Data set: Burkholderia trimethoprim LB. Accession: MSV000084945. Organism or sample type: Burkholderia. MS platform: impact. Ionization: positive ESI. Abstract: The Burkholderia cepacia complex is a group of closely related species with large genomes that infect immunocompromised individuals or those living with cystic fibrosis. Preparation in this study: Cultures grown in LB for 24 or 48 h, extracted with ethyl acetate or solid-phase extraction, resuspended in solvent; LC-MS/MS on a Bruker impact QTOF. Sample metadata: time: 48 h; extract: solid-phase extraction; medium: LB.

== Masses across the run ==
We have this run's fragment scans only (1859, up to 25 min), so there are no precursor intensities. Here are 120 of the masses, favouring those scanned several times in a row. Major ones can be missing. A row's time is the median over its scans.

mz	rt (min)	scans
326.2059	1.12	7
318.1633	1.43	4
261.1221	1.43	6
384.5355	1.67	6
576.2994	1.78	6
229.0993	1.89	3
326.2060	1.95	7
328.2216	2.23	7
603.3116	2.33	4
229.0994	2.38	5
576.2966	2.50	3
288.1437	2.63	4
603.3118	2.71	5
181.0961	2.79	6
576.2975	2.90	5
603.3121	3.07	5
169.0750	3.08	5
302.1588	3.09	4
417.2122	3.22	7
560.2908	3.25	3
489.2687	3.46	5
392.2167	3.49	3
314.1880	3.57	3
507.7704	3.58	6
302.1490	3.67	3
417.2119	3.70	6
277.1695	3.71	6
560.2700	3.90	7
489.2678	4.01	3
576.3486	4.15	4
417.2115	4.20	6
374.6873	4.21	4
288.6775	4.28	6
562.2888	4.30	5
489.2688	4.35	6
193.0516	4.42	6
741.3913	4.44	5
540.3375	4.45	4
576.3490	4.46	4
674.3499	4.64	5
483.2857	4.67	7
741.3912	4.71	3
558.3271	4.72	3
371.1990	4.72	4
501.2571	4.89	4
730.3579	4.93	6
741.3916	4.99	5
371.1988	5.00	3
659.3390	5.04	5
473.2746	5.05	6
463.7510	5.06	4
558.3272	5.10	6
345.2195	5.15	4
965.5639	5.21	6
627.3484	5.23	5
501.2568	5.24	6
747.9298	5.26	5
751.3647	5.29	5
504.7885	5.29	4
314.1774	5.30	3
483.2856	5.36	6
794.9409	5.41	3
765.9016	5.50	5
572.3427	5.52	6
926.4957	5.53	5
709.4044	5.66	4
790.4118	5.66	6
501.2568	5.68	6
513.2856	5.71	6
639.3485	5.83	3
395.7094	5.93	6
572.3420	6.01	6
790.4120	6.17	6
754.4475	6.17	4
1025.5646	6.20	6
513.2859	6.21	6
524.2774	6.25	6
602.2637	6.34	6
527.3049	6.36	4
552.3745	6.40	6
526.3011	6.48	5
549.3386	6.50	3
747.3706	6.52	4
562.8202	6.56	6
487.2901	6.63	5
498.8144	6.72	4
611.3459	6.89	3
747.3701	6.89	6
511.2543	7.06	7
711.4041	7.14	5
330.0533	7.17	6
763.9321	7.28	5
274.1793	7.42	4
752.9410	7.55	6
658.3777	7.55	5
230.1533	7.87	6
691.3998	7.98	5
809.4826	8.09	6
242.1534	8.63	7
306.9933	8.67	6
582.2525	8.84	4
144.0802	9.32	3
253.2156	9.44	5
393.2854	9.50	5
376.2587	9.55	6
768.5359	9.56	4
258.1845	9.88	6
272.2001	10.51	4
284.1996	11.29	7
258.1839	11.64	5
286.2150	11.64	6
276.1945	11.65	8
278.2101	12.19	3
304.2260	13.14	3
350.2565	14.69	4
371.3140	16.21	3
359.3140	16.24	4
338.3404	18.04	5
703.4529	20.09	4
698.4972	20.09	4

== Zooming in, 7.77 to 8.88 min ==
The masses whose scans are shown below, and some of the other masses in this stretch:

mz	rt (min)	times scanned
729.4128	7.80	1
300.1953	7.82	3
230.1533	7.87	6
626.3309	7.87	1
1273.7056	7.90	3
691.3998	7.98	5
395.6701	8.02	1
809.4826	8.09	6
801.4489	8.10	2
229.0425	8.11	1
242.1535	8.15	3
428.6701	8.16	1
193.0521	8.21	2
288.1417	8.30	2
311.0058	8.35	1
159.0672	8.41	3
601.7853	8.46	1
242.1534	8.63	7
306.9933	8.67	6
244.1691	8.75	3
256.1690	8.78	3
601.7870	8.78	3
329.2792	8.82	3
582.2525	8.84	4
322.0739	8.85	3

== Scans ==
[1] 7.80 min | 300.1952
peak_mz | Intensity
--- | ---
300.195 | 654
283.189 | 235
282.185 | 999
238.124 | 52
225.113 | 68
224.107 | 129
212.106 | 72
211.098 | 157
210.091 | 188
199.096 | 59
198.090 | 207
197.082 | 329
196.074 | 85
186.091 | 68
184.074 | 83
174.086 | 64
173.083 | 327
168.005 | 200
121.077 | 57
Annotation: Likely formula C19H25NO2 ([M+H]+, ion C19H26NO2+). (p = 0.94).
Peaks: 173.083 C11H11NO+•; 186.091 C12H12NO+; 197.082 C13H11NO+•; 198.090 C13H12NO+; 211.098 C14H13NO+•; 212.106 C14H14NO+ (C5H12O lost); 282.185 C19H24NO+ (H2O lost); 300.195 C19H26NO2+ precursor

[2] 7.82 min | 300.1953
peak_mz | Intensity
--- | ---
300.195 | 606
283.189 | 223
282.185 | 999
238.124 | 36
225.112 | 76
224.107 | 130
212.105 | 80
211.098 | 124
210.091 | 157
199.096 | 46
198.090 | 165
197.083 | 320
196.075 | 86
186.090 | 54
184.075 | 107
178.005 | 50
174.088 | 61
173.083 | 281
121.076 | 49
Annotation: Likely formula C19H25NO2 ([M+H]+, ion C19H26NO2+). (p = 0.95).
Peaks: 173.083 C11H11NO+•; 184.075 C12H10NO+; 186.090 C12H12NO+; 197.083 C13H11NO+•; 198.090 C13H12NO+; 211.098 C14H13NO+•; 282.185 C19H24NO+ (H2O lost); 300.195 C19H26NO2+ precursor

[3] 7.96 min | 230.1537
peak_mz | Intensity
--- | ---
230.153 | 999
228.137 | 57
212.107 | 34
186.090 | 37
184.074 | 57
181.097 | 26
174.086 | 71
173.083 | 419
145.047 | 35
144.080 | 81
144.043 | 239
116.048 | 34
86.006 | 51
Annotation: Likely formula C15H19NO ([M+H]+, ion C15H20NO+). (p = 0.99). Likely class: Quinolines and derivatives.
Chance of each structure for C15H19NO [M+H]+: 3-Methyl-2-pentyl-1H-quinolin-4-one, CCCCCc1[nH]c2ccccc2c(=O)c1C, p=0.55; 2-methyl-3-pentyl-1H-quinolin-4-one, CCCCCc1c(C)[nH]c2ccccc2c1=O, p=0.12; 4-methoxy-2-pentylquinoline, CCCCCc1cc(OC)c2ccccc2n1, p=0.05; 1-Methyl-2-pentyl-4(1H)-quinolinone, CCCCCc1cc(=O)c2ccccc2n1C, p=0.04; other, p=0.24
Peaks: 144.043 C9H6NO+ (C6H14 lost); 144.080 C10H10N+ (C5H10O lost); 173.083 C11H11NO+•; 186.090 C12H12NO+ (C3H8 lost); 230.153 C15H20NO+ precursor

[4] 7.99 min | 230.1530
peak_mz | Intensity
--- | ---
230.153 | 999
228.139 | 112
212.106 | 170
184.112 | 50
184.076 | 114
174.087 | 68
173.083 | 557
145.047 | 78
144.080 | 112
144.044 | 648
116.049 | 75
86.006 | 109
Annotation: Likely formula C15H19NO ([M+H]+, ion C15H20NO+). (p = 0.97).
Chance of each structure for C15H19NO [M+H]+: 3-Methyl-2-pentyl-1H-quinolin-4-one, CCCCCc1[nH]c2ccccc2c(=O)c1C, p=0.55; 2-methyl-3-pentyl-1H-quinolin-4-one, CCCCCc1c(C)[nH]c2ccccc2c1=O, p=0.12; 4-methoxy-2-pentylquinoline, CCCCCc1cc(OC)c2ccccc2n1, p=0.05; 1-Methyl-2-pentyl-4(1H)-quinolinone, CCCCCc1cc(=O)c2ccccc2n1C, p=0.04; other, p=0.24
Peaks: 116.049 C8H6N+; 144.044 C9H6NO+ (C6H14 lost); 144.080 C10H10N+ (C5H10O lost); 173.083 C11H11NO+•; 184.112 C13H14N+ (C2H6O lost); 230.153 C15H20NO+ precursor

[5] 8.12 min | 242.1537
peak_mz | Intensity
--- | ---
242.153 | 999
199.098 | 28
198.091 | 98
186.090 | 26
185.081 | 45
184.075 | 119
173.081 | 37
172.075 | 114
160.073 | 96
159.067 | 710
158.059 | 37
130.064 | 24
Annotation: The ion is C16H20NO+. (p = 1.00).
Peaks: 158.059 C10H8NO+ (C6H12 lost); 159.067 C10H9NO+•; 172.075 C11H10NO+ (C5H10 lost); 198.091 C13H12NO+ (C3H8 lost); 242.153 C16H20NO+ precursor

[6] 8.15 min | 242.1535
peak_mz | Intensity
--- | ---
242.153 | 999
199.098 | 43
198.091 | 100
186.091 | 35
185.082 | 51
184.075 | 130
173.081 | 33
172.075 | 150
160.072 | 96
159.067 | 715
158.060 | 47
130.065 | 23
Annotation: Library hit: 2-(hept-2-en-1-yl)quinolin-4(1H)-one; C16H19NO; [M+H]+; CCCCC=CCc1cc(=O)c2ccccc2[nH]1.
Peaks: 130.065 C9H8N+; 158.060 C10H8NO+ from *Cc1cc(=O)c2ccccc2[nH]1; 159.067 C10H9NO+•; 172.075 C11H10NO+ (C5H10 lost); 184.075 C12H10NO+ from *C=CCc1cc(=O)c2ccccc2[nH]1; 186.091 C12H12NO+ from *C=CCc1cc(=O)c2ccccc2[nH]1; 198.091 C13H12NO+ (C3H8 lost); 242.153 C16H20NO+ precursor

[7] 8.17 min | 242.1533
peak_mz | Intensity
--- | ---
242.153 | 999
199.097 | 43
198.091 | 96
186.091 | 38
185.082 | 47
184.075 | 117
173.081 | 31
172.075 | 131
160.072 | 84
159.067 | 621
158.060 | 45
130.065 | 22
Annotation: [M+H]+ of 2-(hept-2-en-1-yl)quinolin-4(1H)-one (C16H19NO); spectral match. CCCCC=CCc1cc(=O)c2ccccc2[nH]1.
Peaks: 130.065 C9H8N+; 158.060 C10H8NO+ from *Cc1cc(=O)c2ccccc2[nH]1; 159.067 C10H9NO+•; 172.075 C11H10NO+ (C5H10 lost); 184.075 C12H10NO+ from *C=CCc1cc(=O)c2ccccc2[nH]1; 186.091 C12H12NO+ from *C=CCc1cc(=O)c2ccccc2[nH]1; 198.091 C13H12NO+ (C3H8 lost); 242.153 C16H20NO+ precursor

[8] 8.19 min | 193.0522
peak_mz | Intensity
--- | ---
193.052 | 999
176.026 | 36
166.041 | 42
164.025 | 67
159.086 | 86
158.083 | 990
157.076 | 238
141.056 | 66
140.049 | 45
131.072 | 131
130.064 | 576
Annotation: Likely formula C10H9ClN2 ([M+H]+, ion C10H10ClN2+). (p = 0.97).
Peaks: 130.064 C9H8N+ (CH2ClN lost); 131.072 C9H9N+•; 157.076 C10H9N2+ (HCl lost); 158.083 C10H10N2+•; 164.025 C9H7ClN+ (CH3N lost); 166.041 C9H9ClN+ (HCN lost); 193.052 C10H10ClN2+ precursor

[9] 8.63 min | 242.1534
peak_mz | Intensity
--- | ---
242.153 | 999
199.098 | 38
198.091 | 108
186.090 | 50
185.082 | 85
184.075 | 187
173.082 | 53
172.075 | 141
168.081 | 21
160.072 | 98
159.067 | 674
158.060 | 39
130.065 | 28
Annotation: Level 2: 2-(hept-2-en-1-yl)quinolin-4(1H)-one | C16H19NO | [M+H]+ | CCCCC=CCc1cc(=O)c2ccccc2[nH]1.
Peaks: 130.065 C9H8N+; 158.060 C10H8NO+ from *Cc1cc(=O)c2ccccc2[nH]1; 159.067 C10H9NO+•; 172.075 C11H10NO+ (C5H10 lost); 184.075 C12H10NO+ from *C=CCc1cc(=O)c2ccccc2[nH]1; 186.090 C12H12NO+ from *C=CCc1cc(=O)c2ccccc2[nH]1; 198.091 C13H12NO+ (C3H8 lost); 242.153 C16H20NO+ precursor

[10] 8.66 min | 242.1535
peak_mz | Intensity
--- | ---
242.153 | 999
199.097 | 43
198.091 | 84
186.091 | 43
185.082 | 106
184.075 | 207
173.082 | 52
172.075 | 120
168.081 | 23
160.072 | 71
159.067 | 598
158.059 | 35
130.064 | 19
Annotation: Neutral formula C16H19NO ([M+H]+); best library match 2-(hept-2-en-1-yl)quinolin-4(1H)-one, SMILES CCCCC=CCc1cc(=O)c2ccccc2[nH]1.
Peaks: 130.064 C9H8N+; 158.059 C10H8NO+ from *Cc1cc(=O)c2ccccc2[nH]1; 159.067 C10H9NO+•; 172.075 C11H10NO+ (C5H10 lost); 184.075 C12H10NO+ from *C=CCc1cc(=O)c2ccccc2[nH]1; 185.082 C12H11NO+•; 186.091 C12H12NO+ from *C=CCc1cc(=O)c2ccccc2[nH]1; 198.091 C13H12NO+ (C3H8 lost); 242.153 C16H20NO+ precursor

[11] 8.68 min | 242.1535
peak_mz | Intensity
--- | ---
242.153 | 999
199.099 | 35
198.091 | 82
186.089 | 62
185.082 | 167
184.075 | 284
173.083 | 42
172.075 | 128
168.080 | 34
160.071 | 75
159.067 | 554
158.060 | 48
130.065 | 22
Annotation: Neutral formula C16H19NO ([M+H]+); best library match 2-(hept-2-en-1-yl)quinolin-4(1H)-one, SMILES CCCCC=CCc1cc(=O)c2ccccc2[nH]1.
Peaks: 130.065 C9H8N+; 158.060 C10H8NO+ from *Cc1cc(=O)c2ccccc2[nH]1; 159.067 C10H9NO+•; 172.075 C11H10NO+ (C5H10 lost); 184.075 C12H10NO+ from *C=CCc1cc(=O)c2ccccc2[nH]1; 185.082 C12H11NO+•; 198.091 C13H12NO+ (C3H8 lost); 242.153 C16H20NO+ precursor

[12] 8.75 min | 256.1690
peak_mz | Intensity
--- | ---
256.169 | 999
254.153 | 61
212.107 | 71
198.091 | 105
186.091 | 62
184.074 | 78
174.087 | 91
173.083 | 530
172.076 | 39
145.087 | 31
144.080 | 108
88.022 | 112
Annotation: The ion is C17H22NO+. (p = 1.00). Likely class: Quinolines and derivatives.
Peaks: 144.080 C10H10N+; 172.076 C11H10NO+ (C6H12 lost); 173.083 C11H11NO+•; 186.091 C12H12NO+ (C5H10 lost); 198.091 C13H12NO+ (C4H10 lost); 212.107 C14H14NO+ (C3H8 lost); 256.169 C17H22NO+ precursor

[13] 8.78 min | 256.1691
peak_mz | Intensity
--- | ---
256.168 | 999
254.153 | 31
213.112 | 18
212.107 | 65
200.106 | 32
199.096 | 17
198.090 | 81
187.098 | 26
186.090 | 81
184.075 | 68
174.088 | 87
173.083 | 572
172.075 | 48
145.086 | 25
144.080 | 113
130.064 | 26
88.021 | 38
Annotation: The ion is C17H22NO+. (p = 1.00).
Peaks: 130.064 C9H8N+; 144.080 C10H10N+; 172.075 C11H10NO+ (C6H12 lost); 173.083 C11H11NO+•; 184.075 C12H10NO+ (C5H12 lost); 186.090 C12H12NO+ (C5H10 lost); 198.090 C13H12NO+ (C4H10 lost); 200.106 C13H14NO+ (C4H8 lost); 212.107 C14H14NO+ (C3H8 lost); 256.168 C17H22NO+ precursor

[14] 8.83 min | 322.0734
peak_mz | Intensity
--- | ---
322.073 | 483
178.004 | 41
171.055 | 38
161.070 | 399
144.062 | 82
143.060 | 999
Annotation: Likely formula C18H12ClN3O ([M+H]+, ion C18H13ClN3O+). (p = 0.94).
Peaks: 143.060 C9H7N2+; 161.070 C9H9N2O+; 178.004 C9H5ClNO+; 322.073 C18H13ClN3O+ precursor

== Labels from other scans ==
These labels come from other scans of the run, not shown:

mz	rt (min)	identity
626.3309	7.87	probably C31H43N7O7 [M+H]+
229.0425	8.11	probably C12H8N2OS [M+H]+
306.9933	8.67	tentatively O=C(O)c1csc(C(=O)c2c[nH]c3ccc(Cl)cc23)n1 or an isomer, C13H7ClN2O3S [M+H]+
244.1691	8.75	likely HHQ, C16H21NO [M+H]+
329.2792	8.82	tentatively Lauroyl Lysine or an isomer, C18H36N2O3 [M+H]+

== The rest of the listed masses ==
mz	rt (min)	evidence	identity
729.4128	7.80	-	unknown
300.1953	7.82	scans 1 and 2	probably C19H25NO2 [M+H]+
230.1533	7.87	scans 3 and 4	probably C15H19NO [M+H]+
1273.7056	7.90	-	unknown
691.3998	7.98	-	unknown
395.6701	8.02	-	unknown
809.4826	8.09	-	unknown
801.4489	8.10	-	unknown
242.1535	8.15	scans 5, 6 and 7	putatively 2-(hept-2-en-1-yl)quinolin-4(1H)-one, C16H19NO [M+H]+
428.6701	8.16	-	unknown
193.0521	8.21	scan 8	probably C10H9ClN2 [M+H]+
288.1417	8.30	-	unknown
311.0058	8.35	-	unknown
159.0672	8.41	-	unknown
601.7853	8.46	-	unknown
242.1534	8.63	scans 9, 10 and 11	putatively 2-(hept-2-en-1-yl)quinolin-4(1H)-one, C16H19NO [M+H]+
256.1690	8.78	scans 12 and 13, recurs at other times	C17H22NO+ (perhaps background, or a peak's tail)
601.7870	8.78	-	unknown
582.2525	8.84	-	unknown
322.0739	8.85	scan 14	probably C18H12ClN3O [M+H]+